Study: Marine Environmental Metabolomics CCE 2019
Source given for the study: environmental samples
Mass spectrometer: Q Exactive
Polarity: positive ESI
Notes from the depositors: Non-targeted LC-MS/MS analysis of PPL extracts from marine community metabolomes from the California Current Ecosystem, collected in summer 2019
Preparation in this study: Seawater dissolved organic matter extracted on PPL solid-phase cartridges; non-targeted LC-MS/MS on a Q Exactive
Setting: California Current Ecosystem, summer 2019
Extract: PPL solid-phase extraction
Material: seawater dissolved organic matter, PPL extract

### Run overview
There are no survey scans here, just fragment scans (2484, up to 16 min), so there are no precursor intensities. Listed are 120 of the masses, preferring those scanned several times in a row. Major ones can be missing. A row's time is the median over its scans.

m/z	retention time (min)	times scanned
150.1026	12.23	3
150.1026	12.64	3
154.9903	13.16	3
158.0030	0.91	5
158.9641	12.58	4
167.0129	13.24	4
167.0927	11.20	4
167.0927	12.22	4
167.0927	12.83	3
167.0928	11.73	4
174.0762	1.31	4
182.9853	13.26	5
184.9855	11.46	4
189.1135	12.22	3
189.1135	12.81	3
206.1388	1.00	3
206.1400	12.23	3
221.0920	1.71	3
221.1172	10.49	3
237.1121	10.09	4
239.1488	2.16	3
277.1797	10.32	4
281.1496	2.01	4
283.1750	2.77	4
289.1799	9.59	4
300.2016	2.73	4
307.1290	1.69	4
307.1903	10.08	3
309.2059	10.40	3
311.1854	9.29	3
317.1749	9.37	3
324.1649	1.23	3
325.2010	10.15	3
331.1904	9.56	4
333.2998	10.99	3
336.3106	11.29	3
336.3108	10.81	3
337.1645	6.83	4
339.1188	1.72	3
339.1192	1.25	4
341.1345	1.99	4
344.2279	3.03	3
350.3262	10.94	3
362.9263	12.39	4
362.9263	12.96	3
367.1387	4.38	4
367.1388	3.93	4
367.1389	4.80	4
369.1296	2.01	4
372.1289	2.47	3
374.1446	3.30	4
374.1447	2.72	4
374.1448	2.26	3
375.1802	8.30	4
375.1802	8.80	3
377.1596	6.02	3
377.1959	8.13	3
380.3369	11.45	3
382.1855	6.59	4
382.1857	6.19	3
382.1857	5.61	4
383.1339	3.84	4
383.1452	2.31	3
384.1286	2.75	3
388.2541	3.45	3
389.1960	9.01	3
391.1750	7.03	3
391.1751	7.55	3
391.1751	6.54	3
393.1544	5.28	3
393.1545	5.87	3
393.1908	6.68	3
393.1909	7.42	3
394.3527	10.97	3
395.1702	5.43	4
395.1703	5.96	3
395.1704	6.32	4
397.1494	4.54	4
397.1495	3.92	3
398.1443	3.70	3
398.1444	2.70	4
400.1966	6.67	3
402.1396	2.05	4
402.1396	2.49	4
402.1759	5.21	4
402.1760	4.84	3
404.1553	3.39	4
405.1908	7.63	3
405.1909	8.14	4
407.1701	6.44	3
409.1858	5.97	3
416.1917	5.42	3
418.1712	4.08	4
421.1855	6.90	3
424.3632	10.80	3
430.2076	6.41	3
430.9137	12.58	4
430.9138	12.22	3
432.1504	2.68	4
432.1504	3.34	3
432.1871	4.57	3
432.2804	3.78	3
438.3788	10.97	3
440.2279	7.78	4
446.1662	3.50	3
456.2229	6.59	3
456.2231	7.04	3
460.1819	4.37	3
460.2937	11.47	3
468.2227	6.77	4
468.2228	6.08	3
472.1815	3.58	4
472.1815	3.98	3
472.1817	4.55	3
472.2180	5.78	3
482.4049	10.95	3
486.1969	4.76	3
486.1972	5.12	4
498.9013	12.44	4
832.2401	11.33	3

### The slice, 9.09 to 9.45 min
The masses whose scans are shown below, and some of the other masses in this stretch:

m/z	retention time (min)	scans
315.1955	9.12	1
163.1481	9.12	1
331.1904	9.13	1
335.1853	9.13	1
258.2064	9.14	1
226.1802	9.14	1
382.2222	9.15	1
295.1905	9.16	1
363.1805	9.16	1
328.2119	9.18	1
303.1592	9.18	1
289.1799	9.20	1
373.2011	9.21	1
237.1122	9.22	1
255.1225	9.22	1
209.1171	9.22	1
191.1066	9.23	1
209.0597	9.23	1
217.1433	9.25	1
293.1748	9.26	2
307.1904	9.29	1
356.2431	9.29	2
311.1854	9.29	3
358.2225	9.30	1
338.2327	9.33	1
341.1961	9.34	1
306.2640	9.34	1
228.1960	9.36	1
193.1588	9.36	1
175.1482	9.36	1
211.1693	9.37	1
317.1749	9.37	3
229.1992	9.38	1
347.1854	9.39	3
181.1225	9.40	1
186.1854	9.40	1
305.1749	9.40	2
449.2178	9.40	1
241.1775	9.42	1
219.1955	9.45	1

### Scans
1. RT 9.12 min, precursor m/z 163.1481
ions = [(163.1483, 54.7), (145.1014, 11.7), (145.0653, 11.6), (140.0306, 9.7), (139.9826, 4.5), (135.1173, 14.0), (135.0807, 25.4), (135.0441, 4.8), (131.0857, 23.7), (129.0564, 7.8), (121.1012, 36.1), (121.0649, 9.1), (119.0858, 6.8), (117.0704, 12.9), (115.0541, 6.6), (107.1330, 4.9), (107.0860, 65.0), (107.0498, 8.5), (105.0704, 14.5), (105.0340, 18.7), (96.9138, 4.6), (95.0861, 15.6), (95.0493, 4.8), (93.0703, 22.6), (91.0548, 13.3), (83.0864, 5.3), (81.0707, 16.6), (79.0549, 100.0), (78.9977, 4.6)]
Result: The ion is C12H19+. Estimated probability 0.98.
Peaks: 79.0549 = C6H7+; 81.0707 = C6H9+; 83.0864 = C6H11+; 91.0548 = C7H7+; 93.0703 = C7H9+; 95.0861 = C7H11+; 105.0704 = C8H9+; 107.0860 = C8H11+; 119.0858 = C9H11+; 121.1012 = C9H13+; 135.1173 = C10H15+; 163.1483 = C12H19+ (precursor)

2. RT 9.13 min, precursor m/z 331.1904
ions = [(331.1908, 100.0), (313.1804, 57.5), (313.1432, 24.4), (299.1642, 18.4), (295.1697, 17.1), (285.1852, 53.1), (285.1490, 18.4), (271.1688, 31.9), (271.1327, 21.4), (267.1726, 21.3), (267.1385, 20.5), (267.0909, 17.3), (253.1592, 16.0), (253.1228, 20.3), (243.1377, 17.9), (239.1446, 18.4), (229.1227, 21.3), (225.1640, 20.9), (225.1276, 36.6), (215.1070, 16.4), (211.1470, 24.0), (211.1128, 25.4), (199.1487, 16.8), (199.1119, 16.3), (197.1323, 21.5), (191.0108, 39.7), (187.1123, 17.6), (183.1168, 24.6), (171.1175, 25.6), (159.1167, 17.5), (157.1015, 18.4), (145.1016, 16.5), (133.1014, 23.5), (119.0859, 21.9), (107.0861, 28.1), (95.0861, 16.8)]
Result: The ion is C20H27O4+. Estimated probability 1.00.
Peaks: 95.0861 = C7H11+; 107.0861 = C8H11+; 119.0859 = C9H11+; 133.1014 = C10H13+; 145.1016 = C11H13+; 157.1015 = C12H13+; 159.1167 = C12H15+; 171.1175 = C13H15+; 183.1168 = C14H15+; 187.1123 = C13H15O+; 197.1323 = C15H17+; 199.1119 = C14H15O+; 199.1487 = C15H19+; 211.1128 = C15H15O+; 215.1070 = C14H15O2+; 225.1276 = C16H17O+; 225.1640 = C17H21+; 229.1227 = C15H17O2+; 239.1446 = C17H19O+; 243.1377 = C16H19O2+; 253.1228 = C17H17O2+; 253.1592 = C18H21O+; 267.1385 = C18H19O2+; 271.1327 = C17H19O3+; 285.1490 = C18H21O3+; 285.1852 = C19H25O2+; 295.1697 = C20H23O2+; 299.1642 = C19H23O3+; 313.1804 = C20H25O3+; 331.1908 = C20H27O4+ (precursor)

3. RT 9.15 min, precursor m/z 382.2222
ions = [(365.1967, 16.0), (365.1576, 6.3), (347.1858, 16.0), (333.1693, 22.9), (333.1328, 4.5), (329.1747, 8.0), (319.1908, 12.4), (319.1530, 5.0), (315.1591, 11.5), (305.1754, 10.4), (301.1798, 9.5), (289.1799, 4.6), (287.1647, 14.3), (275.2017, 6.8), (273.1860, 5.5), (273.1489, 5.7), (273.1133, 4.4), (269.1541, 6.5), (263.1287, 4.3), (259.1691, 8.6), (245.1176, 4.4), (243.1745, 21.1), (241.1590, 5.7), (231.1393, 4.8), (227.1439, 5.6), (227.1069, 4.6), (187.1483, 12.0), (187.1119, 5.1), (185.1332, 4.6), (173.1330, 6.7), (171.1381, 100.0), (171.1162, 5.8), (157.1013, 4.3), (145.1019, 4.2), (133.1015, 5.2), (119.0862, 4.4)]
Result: C20H32NO6+; most likely C20H28O6 as [M+NH4]+. No structure assigned. Estimated probability 0.97.
Peaks: 119.0862 = C9H11+; 133.1015 = C10H13+; 145.1019 = C11H13+; 157.1013 = C12H13+; 171.1381 = C10H19O2+; 173.1330 = C13H17+; 185.1332 = C14H17+; 187.1119 = C13H15O+; 187.1483 = C14H19+; 231.1393 = C15H19O2+; 241.1590 = C17H21O+; 243.1745 = C17H23O+; 259.1691 = C17H23O2+; 263.1287 = C15H19O4+; 269.1541 = C18H21O2+; 273.1489 = C17H21O3+; 273.1860 = C18H25O2+; 275.2017 = C18H27O2+; 287.1647 = C18H23O3+; 289.1799 = C18H25O3+; 301.1798 = C19H25O3+; 305.1754 = C18H25O4+; 315.1591 = C19H23O4+; 319.1908 = C19H27O4+; 329.1747 = C20H25O4+; 333.1693 = C19H25O5+; 347.1858 = C20H27O5+; 365.1967 = C20H29O6+

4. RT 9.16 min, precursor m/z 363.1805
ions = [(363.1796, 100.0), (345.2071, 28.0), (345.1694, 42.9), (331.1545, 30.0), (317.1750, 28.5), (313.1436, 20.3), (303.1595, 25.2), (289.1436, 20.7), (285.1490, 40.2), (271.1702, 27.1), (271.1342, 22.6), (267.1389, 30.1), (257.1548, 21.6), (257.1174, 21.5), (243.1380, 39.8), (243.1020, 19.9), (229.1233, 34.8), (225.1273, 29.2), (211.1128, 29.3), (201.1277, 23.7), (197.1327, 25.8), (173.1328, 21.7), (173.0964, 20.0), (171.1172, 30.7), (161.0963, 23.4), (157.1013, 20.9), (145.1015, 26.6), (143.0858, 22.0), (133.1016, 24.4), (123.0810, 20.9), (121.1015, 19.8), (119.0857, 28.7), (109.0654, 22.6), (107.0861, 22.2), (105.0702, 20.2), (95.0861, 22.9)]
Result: C20H27O6+; most likely C20H26O6 as [M+H]+. No structure assigned. Estimated probability 0.85.
Peaks: 95.0861 = C7H11+; 105.0702 = C8H9+; 107.0861 = C8H11+; 109.0654 = C7H9O+; 119.0857 = C9H11+; 121.1015 = C9H13+; 123.0810 = C8H11O+; 133.1016 = C10H13+; 143.0858 = C11H11+; 145.1015 = C11H13+; 157.1013 = C12H13+; 161.0963 = C11H13O+; 171.1172 = C13H15+; 173.1328 = C13H17+; 197.1327 = C15H17+; 201.1277 = C14H17O+; 211.1128 = C15H15O+; 225.1273 = C16H17O+; 229.1233 = C15H17O2+; 243.1020 = C15H15O3+; 243.1380 = C16H19O2+; 257.1174 = C16H17O3+; 257.1548 = C17H21O2+; 267.1389 = C18H19O2+; 271.1342 = C17H19O3+; 271.1702 = C18H23O2+; 285.1490 = C18H21O3+; 289.1436 = C17H21O4+; 303.1595 = C18H23O4+; 313.1436 = C19H21O4+; 317.1750 = C19H25O4+; 331.1545 = C19H23O5+; 345.1694 = C20H25O5+; 363.1796 = C20H27O6+ (precursor)

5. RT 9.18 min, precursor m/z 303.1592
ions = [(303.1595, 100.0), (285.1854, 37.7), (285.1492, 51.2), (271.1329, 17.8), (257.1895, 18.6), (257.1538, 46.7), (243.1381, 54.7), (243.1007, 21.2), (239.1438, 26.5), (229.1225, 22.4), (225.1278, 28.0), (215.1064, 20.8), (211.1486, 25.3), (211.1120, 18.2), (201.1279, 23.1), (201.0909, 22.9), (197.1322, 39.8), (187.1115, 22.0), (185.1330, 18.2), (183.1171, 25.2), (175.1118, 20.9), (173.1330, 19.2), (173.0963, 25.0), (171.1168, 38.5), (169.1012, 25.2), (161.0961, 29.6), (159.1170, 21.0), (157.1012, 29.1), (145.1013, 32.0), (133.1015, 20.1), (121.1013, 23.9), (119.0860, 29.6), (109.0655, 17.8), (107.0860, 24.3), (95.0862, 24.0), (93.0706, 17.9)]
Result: The ion is C18H23O4+. Estimated probability 1.00.
Peaks: 93.0706 = C7H9+; 95.0862 = C7H11+; 107.0860 = C8H11+; 109.0655 = C7H9O+; 119.0860 = C9H11+; 121.1013 = C9H13+; 133.1015 = C10H13+; 145.1013 = C11H13+; 157.1012 = C12H13+; 159.1170 = C12H15+; 161.0961 = C11H13O+; 169.1012 = C13H13+; 171.1168 = C13H15+; 173.1330 = C13H17+; 175.1118 = C12H15O+; 183.1171 = C14H15+; 185.1330 = C14H17+; 187.1115 = C13H15O+; 197.1322 = C15H17+; 201.0909 = C13H13O2+; 201.1279 = C14H17O+; 211.1120 = C15H15O+; 211.1486 = C16H19+; 215.1064 = C14H15O2+; 225.1278 = C16H17O+; 229.1225 = C15H17O2+; 239.1438 = C17H19O+; 243.1381 = C16H19O2+; 257.1538 = C17H21O2+; 271.1329 = C17H19O3+; 285.1492 = C18H21O3+; 303.1595 = C18H23O4+ (precursor)

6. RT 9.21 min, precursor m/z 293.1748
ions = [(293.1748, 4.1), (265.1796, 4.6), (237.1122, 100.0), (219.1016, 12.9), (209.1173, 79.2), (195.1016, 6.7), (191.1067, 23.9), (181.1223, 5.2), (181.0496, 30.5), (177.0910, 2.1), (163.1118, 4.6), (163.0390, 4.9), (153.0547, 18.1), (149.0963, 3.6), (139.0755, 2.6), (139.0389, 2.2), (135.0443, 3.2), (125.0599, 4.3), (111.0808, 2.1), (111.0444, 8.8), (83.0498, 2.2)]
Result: The ion is C17H25O4+. Estimated probability 0.99.
Peaks: 111.0444 = C6H7O2+; 125.0599 = C7H9O2+; 153.0547 = C8H9O3+; 163.0390 = C9H7O3+; 163.1118 = C11H15O+; 181.0496 = C9H9O4+; 181.1223 = C11H17O2+; 191.1067 = C12H15O2+; 195.1016 = C11H15O3+; 209.1173 = C12H17O3+; 219.1016 = C13H15O3+; 237.1122 = C13H17O4+; 265.1796 = C16H25O3+; 293.1748 = C17H25O4+ (precursor)

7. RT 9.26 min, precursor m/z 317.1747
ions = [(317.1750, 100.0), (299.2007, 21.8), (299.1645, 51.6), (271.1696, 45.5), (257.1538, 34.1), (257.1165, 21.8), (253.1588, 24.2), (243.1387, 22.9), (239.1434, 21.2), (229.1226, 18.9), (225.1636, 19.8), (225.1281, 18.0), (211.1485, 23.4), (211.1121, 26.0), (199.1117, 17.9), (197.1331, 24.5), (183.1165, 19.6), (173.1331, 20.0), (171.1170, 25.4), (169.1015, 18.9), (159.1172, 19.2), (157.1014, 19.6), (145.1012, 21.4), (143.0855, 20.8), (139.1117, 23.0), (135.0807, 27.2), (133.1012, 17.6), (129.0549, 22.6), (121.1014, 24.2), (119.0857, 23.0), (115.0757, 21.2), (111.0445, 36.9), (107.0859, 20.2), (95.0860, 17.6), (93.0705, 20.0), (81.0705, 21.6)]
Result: The ion is C19H25O4+. Estimated probability 1.00.
Peaks: 81.0705 = C6H9+; 93.0705 = C7H9+; 95.0860 = C7H11+; 107.0859 = C8H11+; 111.0445 = C6H7O2+; 115.0757 = C6H11O2+; 119.0857 = C9H11+; 121.1014 = C9H13+; 129.0549 = C6H9O3+; 133.1012 = C10H13+; 135.0807 = C9H11O+; 139.1117 = C9H15O+; 143.0855 = C11H11+; 145.1012 = C11H13+; 157.1014 = C12H13+; 159.1172 = C12H15+; 169.1015 = C13H13+; 171.1170 = C13H15+; 173.1331 = C13H17+; 183.1165 = C14H15+; 197.1331 = C15H17+; 199.1117 = C14H15O+; 211.1121 = C15H15O+; 211.1485 = C16H19+; 225.1281 = C16H17O+; 225.1636 = C17H21+; 229.1226 = C15H17O2+; 239.1434 = C17H19O+; 243.1387 = C16H19O2+; 253.1588 = C18H21O+; 257.1538 = C17H21O2+; 271.1696 = C18H23O2+; 299.1645 = C19H23O3+; 317.1750 = C19H25O4+ (precursor)

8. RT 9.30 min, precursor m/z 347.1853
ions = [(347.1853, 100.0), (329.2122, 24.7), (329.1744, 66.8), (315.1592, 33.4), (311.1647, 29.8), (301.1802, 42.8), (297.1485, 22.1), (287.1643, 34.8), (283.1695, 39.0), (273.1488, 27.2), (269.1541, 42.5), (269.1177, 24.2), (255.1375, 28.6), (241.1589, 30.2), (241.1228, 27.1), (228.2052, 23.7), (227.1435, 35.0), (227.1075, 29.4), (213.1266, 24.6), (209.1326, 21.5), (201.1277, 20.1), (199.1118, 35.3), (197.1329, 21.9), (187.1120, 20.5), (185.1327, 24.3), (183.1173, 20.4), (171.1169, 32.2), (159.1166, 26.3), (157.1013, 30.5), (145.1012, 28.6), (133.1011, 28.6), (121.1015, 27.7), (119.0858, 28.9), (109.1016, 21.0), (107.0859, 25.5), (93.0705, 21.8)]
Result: The ion is C20H27O5+. Estimated probability 1.00.
Peaks: 93.0705 = C7H9+; 107.0859 = C8H11+; 109.1016 = C8H13+; 119.0858 = C9H11+; 121.1015 = C9H13+; 133.1011 = C10H13+; 145.1012 = C11H13+; 157.1013 = C12H13+; 159.1166 = C12H15+; 171.1169 = C13H15+; 183.1173 = C14H15+; 185.1327 = C14H17+; 187.1120 = C13H15O+; 197.1329 = C15H17+; 199.1118 = C14H15O+; 201.1277 = C14H17O+; 209.1326 = C16H17+; 227.1075 = C15H15O2+; 227.1435 = C16H19O+; 241.1228 = C16H17O2+; 241.1589 = C17H21O+; 269.1177 = C17H17O3+; 269.1541 = C18H21O2+; 273.1488 = C17H21O3+; 283.1695 = C19H23O2+; 287.1643 = C18H23O3+; 297.1485 = C19H21O3+; 301.1802 = C19H25O3+; 311.1647 = C20H23O3+; 315.1592 = C19H23O4+; 329.1744 = C20H25O4+; 347.1853 = C20H27O5+ (precursor)

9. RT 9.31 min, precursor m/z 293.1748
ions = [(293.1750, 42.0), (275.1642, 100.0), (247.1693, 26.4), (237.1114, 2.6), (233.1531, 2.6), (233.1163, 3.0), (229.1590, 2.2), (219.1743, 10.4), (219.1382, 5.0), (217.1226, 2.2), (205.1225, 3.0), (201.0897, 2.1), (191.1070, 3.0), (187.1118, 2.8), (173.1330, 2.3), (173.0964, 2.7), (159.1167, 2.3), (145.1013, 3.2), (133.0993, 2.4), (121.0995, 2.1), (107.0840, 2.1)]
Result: Level 3: related to the [M+H]+ ion of Terrecyclic Acid, C=C1C(=O)CC2C3CCC(C(=O)O)C12CC3(C)C, with +C2H4O (+44.0262 Da). (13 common, 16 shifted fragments) So [M+H]+ of C17H24O4. Treat the relationship as a lead only.
Peaks: 145.1013 = C11H13+; 159.1167 = C12H15+; 187.1118 = C13H15O+; 191.1070 = C12H15O2+; 205.1225 = C13H17O2+; 217.1226 = C14H17O2+; 219.1382 = C14H19O2+; 219.1743 = C15H23O+; 229.1590 = C16H21O+; 247.1693 = C16H23O2+; 275.1642 = C17H23O3+; 293.1750 = C17H25O4+ (precursor)

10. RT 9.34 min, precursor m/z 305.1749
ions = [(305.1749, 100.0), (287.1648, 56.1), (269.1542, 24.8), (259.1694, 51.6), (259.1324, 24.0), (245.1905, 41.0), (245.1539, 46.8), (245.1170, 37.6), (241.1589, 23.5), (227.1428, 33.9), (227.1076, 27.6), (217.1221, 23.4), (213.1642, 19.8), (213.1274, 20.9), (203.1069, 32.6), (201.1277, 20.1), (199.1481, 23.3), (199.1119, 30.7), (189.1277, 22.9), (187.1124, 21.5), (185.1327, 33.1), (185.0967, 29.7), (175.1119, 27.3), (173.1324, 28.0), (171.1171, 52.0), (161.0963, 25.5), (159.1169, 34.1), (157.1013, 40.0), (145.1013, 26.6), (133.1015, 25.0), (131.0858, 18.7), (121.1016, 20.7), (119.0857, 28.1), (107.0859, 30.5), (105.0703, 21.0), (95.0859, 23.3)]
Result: The ion is C18H25O4+. Estimated probability 1.00.
Peaks: 95.0859 = C7H11+; 105.0703 = C8H9+; 107.0859 = C8H11+; 119.0857 = C9H11+; 121.1016 = C9H13+; 131.0858 = C10H11+; 133.1015 = C10H13+; 145.1013 = C11H13+; 157.1013 = C12H13+; 159.1169 = C12H15+; 161.0963 = C11H13O+; 171.1171 = C13H15+; 173.1324 = C13H17+; 175.1119 = C12H15O+; 185.0967 = C13H13O+; 185.1327 = C14H17+; 187.1124 = C13H15O+; 189.1277 = C13H17O+; 199.1119 = C14H15O+; 199.1481 = C15H19+; 201.1277 = C14H17O+; 203.1069 = C13H15O2+; 213.1274 = C15H17O+; 213.1642 = C16H21+; 217.1221 = C14H17O2+; 227.1076 = C15H15O2+; 227.1428 = C16H19O+; 241.1589 = C17H21O+; 245.1170 = C15H17O3+; 245.1539 = C16H21O2+; 259.1694 = C17H23O2+; 269.1542 = C18H21O2+; 287.1648 = C18H23O3+; 305.1749 = C18H25O4+ (precursor)

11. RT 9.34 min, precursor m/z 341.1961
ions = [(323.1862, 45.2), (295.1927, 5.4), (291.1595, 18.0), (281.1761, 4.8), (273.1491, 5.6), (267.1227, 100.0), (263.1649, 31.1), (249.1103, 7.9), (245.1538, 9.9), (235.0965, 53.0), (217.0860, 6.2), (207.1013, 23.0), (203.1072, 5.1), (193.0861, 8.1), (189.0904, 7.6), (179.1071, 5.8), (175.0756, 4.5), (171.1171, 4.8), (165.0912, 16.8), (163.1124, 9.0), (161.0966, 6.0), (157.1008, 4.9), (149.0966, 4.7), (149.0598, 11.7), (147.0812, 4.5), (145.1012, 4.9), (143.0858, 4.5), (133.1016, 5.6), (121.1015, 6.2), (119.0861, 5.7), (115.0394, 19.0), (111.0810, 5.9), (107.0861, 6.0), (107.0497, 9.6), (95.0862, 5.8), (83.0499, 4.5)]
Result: The ion is C18H29O6+. Estimated probability 0.99.
Peaks: 83.0499 = C5H7O+; 95.0862 = C7H11+; 107.0497 = C7H7O+; 107.0861 = C8H11+; 111.0810 = C7H11O+; 115.0394 = C5H7O3+; 119.0861 = C9H11+; 121.1015 = C9H13+; 133.1016 = C10H13+; 143.0858 = C11H11+; 145.1012 = C11H13+; 147.0812 = C10H11O+; 149.0598 = C9H9O2+; 149.0966 = C10H13O+; 157.1008 = C12H13+; 161.0966 = C11H13O+; 163.1124 = C11H15O+; 165.0912 = C10H13O2+; 171.1171 = C13H15+; 175.0756 = C11H11O2+; 179.1071 = C11H15O2+; 193.0861 = C11H13O3+; 207.1013 = C12H15O3+; 245.1538 = C16H21O2+; 263.1649 = C16H23O3+; 267.1227 = C14H19O5+; 273.1491 = C17H21O3+; 281.1761 = C16H25O4+; 291.1595 = C17H23O4+; 323.1862 = C18H27O5+

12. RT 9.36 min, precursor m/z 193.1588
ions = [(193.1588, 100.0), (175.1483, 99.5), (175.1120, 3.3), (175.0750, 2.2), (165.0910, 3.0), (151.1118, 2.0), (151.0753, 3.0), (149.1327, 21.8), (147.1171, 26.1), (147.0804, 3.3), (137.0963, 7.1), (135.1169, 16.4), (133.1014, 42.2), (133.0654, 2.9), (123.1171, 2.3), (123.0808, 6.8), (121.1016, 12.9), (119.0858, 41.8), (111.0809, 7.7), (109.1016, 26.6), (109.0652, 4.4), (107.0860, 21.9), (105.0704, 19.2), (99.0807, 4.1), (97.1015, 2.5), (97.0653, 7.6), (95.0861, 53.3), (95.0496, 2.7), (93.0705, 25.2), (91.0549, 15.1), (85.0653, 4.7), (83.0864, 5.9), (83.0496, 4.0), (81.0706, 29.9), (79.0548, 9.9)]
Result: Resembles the [M+H-H2O]+ spectrum of FA 14:1 (m/z 209.1900); the precursor differs by -CH4. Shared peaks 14, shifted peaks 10. Ion formula C13H21O+. The formula is firmer than the structure.
Peaks: 79.0548 = C6H7+; 81.0706 = C6H9+; 83.0496 = C5H7O+; 83.0864 = C6H11+; 85.0653 = C5H9O+; 91.0549 = C7H7+; 93.0705 = C7H9+; 95.0496 = C6H7O+; 95.0861 = C7H11+; 97.0653 = C6H9O+; 97.1015 = C7H13+; 99.0807 = C6H11O+; 105.0704 = C8H9+; 107.0860 = C8H11+; 109.0652 = C7H9O+; 109.1016 = C8H13+; 111.0809 = C7H11O+; 119.0858 = C9H11+; 121.1016 = C9H13+; 123.0808 = C8H11O+; 123.1171 = C9H15+; 133.1014 = C10H13+; 135.1169 = C10H15+; 137.0963 = C9H13O+; 147.1171 = C11H15+; 149.1327 = C11H17+; 175.1483 = C13H19+; 193.1588 = C13H21O+ (precursor)

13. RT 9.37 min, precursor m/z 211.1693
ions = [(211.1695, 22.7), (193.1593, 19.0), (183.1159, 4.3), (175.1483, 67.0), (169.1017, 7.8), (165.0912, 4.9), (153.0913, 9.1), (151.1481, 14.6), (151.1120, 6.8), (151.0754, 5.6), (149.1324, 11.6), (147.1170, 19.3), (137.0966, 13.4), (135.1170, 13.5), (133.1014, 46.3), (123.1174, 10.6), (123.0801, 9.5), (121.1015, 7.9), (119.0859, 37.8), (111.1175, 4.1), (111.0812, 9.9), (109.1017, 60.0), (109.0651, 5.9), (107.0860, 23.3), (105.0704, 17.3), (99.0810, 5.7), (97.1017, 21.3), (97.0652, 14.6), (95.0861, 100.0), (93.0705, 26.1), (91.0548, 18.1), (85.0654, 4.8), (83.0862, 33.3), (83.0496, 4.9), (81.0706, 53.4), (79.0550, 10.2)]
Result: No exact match. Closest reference: 3-hydroxylauric acid, CCCCCCCCCC(O)CC(=O)O ([M+H-H2O]+ 199.1693), shifted by +12.0000 (+C). (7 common, 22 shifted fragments) Ion formula C13H23O2+. The scaffold is a hypothesis.
Peaks: 79.0550 = C6H7+; 81.0706 = C6H9+; 83.0496 = C5H7O+; 83.0862 = C6H11+; 85.0654 = C5H9O+; 91.0548 = C7H7+; 93.0705 = C7H9+; 95.0861 = C7H11+; 97.0652 = C6H9O+; 97.1017 = C7H13+; 99.0810 = C6H11O+; 105.0704 = C8H9+; 107.0860 = C8H11+; 109.0651 = C7H9O+; 109.1017 = C8H13+; 111.0812 = C7H11O+; 111.1175 = C8H15+; 121.1015 = C9H13+; 123.0801 = C8H11O+; 123.1174 = C9H15+; 133.1014 = C10H13+; 135.1170 = C10H15+; 137.0966 = C9H13O+; 147.1170 = C11H15+; 149.1324 = C11H17+; 151.1120 = C10H15O+; 151.1481 = C11H19+; 175.1483 = C13H19+; 193.1593 = C13H21O+; 211.1695 = C13H23O2+ (precursor)

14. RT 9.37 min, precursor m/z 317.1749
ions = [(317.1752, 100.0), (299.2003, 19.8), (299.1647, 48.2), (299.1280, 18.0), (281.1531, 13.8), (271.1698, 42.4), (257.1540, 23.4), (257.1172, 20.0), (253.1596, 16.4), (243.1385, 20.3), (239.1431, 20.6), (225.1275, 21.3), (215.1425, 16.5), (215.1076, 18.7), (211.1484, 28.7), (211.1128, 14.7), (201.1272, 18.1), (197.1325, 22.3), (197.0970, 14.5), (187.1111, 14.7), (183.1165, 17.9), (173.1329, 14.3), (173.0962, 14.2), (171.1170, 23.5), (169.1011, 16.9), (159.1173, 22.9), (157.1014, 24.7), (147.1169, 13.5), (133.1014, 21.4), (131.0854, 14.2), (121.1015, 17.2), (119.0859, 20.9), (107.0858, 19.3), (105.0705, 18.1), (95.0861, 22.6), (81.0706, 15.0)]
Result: The ion is C19H25O4+. Estimated probability 1.00.
Peaks: 81.0706 = C6H9+; 95.0861 = C7H11+; 105.0705 = C8H9+; 107.0858 = C8H11+; 119.0859 = C9H11+; 121.1015 = C9H13+; 131.0854 = C10H11+; 133.1014 = C10H13+; 147.1169 = C11H15+; 157.1014 = C12H13+; 159.1173 = C12H15+; 169.1011 = C13H13+; 171.1170 = C13H15+; 173.1329 = C13H17+; 183.1165 = C14H15+; 197.0970 = C14H13O+; 197.1325 = C15H17+; 201.1272 = C14H17O+; 211.1128 = C15H15O+; 211.1484 = C16H19+; 215.1076 = C14H15O2+; 225.1275 = C16H17O+; 239.1431 = C17H19O+; 243.1385 = C16H19O2+; 253.1596 = C18H21O+; 257.1172 = C16H17O3+; 257.1540 = C17H21O2+; 271.1698 = C18H23O2+; 299.1647 = C19H23O3+; 317.1752 = C19H25O4+ (precursor)

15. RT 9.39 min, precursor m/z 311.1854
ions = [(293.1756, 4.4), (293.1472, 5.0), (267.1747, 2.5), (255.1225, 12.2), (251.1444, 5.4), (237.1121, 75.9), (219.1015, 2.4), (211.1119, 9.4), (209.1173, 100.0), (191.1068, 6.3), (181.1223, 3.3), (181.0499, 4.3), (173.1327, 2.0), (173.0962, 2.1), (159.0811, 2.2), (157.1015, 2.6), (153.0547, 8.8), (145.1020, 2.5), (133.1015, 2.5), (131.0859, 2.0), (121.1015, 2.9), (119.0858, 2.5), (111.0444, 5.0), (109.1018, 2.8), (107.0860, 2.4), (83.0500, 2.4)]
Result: Tentative composition C17H27O5+. Estimated probability 0.83.
Peaks: 111.0444 = C6H7O2+; 153.0547 = C8H9O3+; 181.0499 = C9H9O4+; 191.1068 = C12H15O2+; 209.1173 = C12H17O3+; 211.1119 = C15H15O+; 237.1121 = C13H17O4+; 255.1225 = C13H19O5+; 293.1756 = C17H25O4+

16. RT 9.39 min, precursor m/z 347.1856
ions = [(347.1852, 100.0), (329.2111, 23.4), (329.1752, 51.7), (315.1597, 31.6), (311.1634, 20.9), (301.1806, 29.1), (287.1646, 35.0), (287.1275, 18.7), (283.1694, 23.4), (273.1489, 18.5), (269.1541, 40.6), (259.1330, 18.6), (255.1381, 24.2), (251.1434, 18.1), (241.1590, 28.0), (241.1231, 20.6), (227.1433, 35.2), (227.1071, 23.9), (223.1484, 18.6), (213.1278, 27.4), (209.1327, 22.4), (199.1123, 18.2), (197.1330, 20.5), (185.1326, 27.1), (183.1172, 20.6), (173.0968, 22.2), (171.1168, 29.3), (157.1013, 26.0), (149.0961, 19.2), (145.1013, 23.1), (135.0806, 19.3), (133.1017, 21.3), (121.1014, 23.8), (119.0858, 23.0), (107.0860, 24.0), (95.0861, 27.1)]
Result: The ion is C20H27O5+. Estimated probability 1.00.
Peaks: 95.0861 = C7H11+; 107.0860 = C8H11+; 119.0858 = C9H11+; 121.1014 = C9H13+; 133.1017 = C10H13+; 135.0806 = C9H11O+; 145.1013 = C11H13+; 149.0961 = C10H13O+; 157.1013 = C12H13+; 171.1168 = C13H15+; 183.1172 = C14H15+; 185.1326 = C14H17+; 197.1330 = C15H17+; 199.1123 = C14H15O+; 209.1327 = C16H17+; 213.1278 = C15H17O+; 223.1484 = C17H19+; 227.1071 = C15H15O2+; 227.1433 = C16H19O+; 241.1231 = C16H17O2+; 241.1590 = C17H21O+; 251.1434 = C18H19O+; 255.1381 = C17H19O2+; 259.1330 = C16H19O3+; 269.1541 = C18H21O2+; 273.1489 = C17H21O3+; 283.1694 = C19H23O2+; 287.1275 = C17H19O4+; 287.1646 = C18H23O3+; 301.1806 = C19H25O3+; 315.1597 = C19H23O4+; 329.1752 = C20H25O4+; 347.1852 = C20H27O5+ (precursor)

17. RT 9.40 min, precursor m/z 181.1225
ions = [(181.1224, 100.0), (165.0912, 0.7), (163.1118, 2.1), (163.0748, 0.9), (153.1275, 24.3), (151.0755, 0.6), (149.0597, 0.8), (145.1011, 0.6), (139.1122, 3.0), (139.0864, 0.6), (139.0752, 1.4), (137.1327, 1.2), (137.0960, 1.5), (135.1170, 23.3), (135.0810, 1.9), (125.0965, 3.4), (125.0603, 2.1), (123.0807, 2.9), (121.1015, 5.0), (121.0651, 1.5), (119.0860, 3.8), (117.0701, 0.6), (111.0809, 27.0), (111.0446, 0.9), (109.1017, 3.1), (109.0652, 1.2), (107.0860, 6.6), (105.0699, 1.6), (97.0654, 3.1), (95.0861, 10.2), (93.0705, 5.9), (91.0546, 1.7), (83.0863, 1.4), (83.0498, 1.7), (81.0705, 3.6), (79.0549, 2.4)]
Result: The ion is C11H17O2+. Estimated probability 1.00.
Peaks: 79.0549 = C6H7+; 81.0705 = C6H9+; 83.0498 = C5H7O+; 83.0863 = C6H11+; 91.0546 = C7H7+; 93.0705 = C7H9+; 95.0861 = C7H11+; 97.0654 = C6H9O+; 105.0699 = C8H9+; 107.0860 = C8H11+; 109.0652 = C7H9O+; 109.1017 = C8H13+; 111.0809 = C7H11O+; 119.0860 = C9H11+; 121.0651 = C8H9O+; 121.1015 = C9H13+; 123.0807 = C8H11O+; 125.0603 = C7H9O2+; 125.0965 = C8H13O+; 135.0810 = C9H11O+; 135.1170 = C10H15+; 137.0960 = C9H13O+; 137.1327 = C10H17+; 139.0752 = C8H11O2+; 139.1122 = C9H15O+; 153.1275 = C10H17O+; 163.1118 = C11H15O+; 181.1224 = C11H17O2+ (precursor)

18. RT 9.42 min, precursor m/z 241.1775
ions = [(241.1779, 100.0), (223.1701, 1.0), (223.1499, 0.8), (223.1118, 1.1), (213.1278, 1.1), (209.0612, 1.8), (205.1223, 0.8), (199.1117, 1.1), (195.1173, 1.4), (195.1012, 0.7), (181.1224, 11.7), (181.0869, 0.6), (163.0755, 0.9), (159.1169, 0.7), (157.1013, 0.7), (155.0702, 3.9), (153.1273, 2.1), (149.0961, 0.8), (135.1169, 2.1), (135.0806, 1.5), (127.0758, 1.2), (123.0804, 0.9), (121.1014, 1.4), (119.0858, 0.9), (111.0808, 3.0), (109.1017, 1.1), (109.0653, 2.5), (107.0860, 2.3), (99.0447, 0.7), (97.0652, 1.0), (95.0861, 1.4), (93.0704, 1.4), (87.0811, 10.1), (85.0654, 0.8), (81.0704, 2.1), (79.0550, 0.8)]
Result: C12H26NaO3+; most likely C12H26O3 as [M+Na]+. No structure assigned. Another ion of the same compound would help confirm this. Estimated probability 0.87.
Peaks: 79.0550 = C6H7+; 81.0704 = C6H9+; 85.0654 = C5H9O+; 87.0811 = C5H11O+; 93.0704 = C7H9+; 95.0861 = C7H11+; 97.0652 = C6H9O+; 107.0860 = C8H11+; 109.1017 = C8H13+; 111.0808 = C7H11O+; 121.1014 = C9H13+; 135.1169 = C10H15+; 153.1273 = C10H17O+; 241.1779 = C12H26NaO3+ (precursor)

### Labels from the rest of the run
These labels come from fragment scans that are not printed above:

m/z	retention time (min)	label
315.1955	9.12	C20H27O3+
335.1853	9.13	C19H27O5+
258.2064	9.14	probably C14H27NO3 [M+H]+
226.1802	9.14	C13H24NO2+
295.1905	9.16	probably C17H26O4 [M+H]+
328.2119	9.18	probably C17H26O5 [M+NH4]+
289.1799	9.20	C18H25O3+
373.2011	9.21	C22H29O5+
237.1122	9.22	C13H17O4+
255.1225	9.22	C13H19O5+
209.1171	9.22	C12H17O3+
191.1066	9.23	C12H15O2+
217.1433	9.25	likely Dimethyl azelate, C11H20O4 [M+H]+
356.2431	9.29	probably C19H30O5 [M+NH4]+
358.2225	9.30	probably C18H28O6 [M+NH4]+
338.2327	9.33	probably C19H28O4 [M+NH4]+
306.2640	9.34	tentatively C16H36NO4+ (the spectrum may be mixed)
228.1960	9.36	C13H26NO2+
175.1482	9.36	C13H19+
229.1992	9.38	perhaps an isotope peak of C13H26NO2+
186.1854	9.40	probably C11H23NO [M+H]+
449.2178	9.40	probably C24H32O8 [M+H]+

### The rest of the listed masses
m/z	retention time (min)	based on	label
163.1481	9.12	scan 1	C12H19+
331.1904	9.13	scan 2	C20H27O4+
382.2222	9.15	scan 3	probably C20H28O6 [M+NH4]+
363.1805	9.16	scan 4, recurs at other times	probably C20H26O6 [M+H]+ (perhaps background, or a peak's tail)
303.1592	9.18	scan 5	C18H23O4+
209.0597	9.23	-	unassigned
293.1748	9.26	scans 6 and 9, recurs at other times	probably C17H24O4 [M+H]+ (perhaps background, or a peak's tail)
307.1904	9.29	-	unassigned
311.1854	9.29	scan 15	tentatively C17H27O5+
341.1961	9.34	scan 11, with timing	probably [M+H]+ of the molecule that gives 358.2225 (C18H28O6)
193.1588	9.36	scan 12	C13H21O+
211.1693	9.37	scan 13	C13H23O2+
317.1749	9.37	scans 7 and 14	C19H25O4+
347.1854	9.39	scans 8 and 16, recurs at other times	C20H27O5+ (perhaps background, or a peak's tail)
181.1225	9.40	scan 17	C11H17O2+
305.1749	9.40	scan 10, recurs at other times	C18H25O4+ (perhaps background, or a peak's tail)
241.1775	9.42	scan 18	probably C12H26O3 [M+Na]+
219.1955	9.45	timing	probably [M+H]+ of the molecule that gives 241.1775 (C12H26O3)

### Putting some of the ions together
- At 9.30 min, 2 masses probably come from one molecule, C18H28O6: 358.2225 [M+NH4]+ and 341.1961 [M+H]+.
- At 9.42 min, 2 masses probably come from one molecule, C12H26O3: 241.1775 [M+Na]+ and 219.1955 [M+H]+.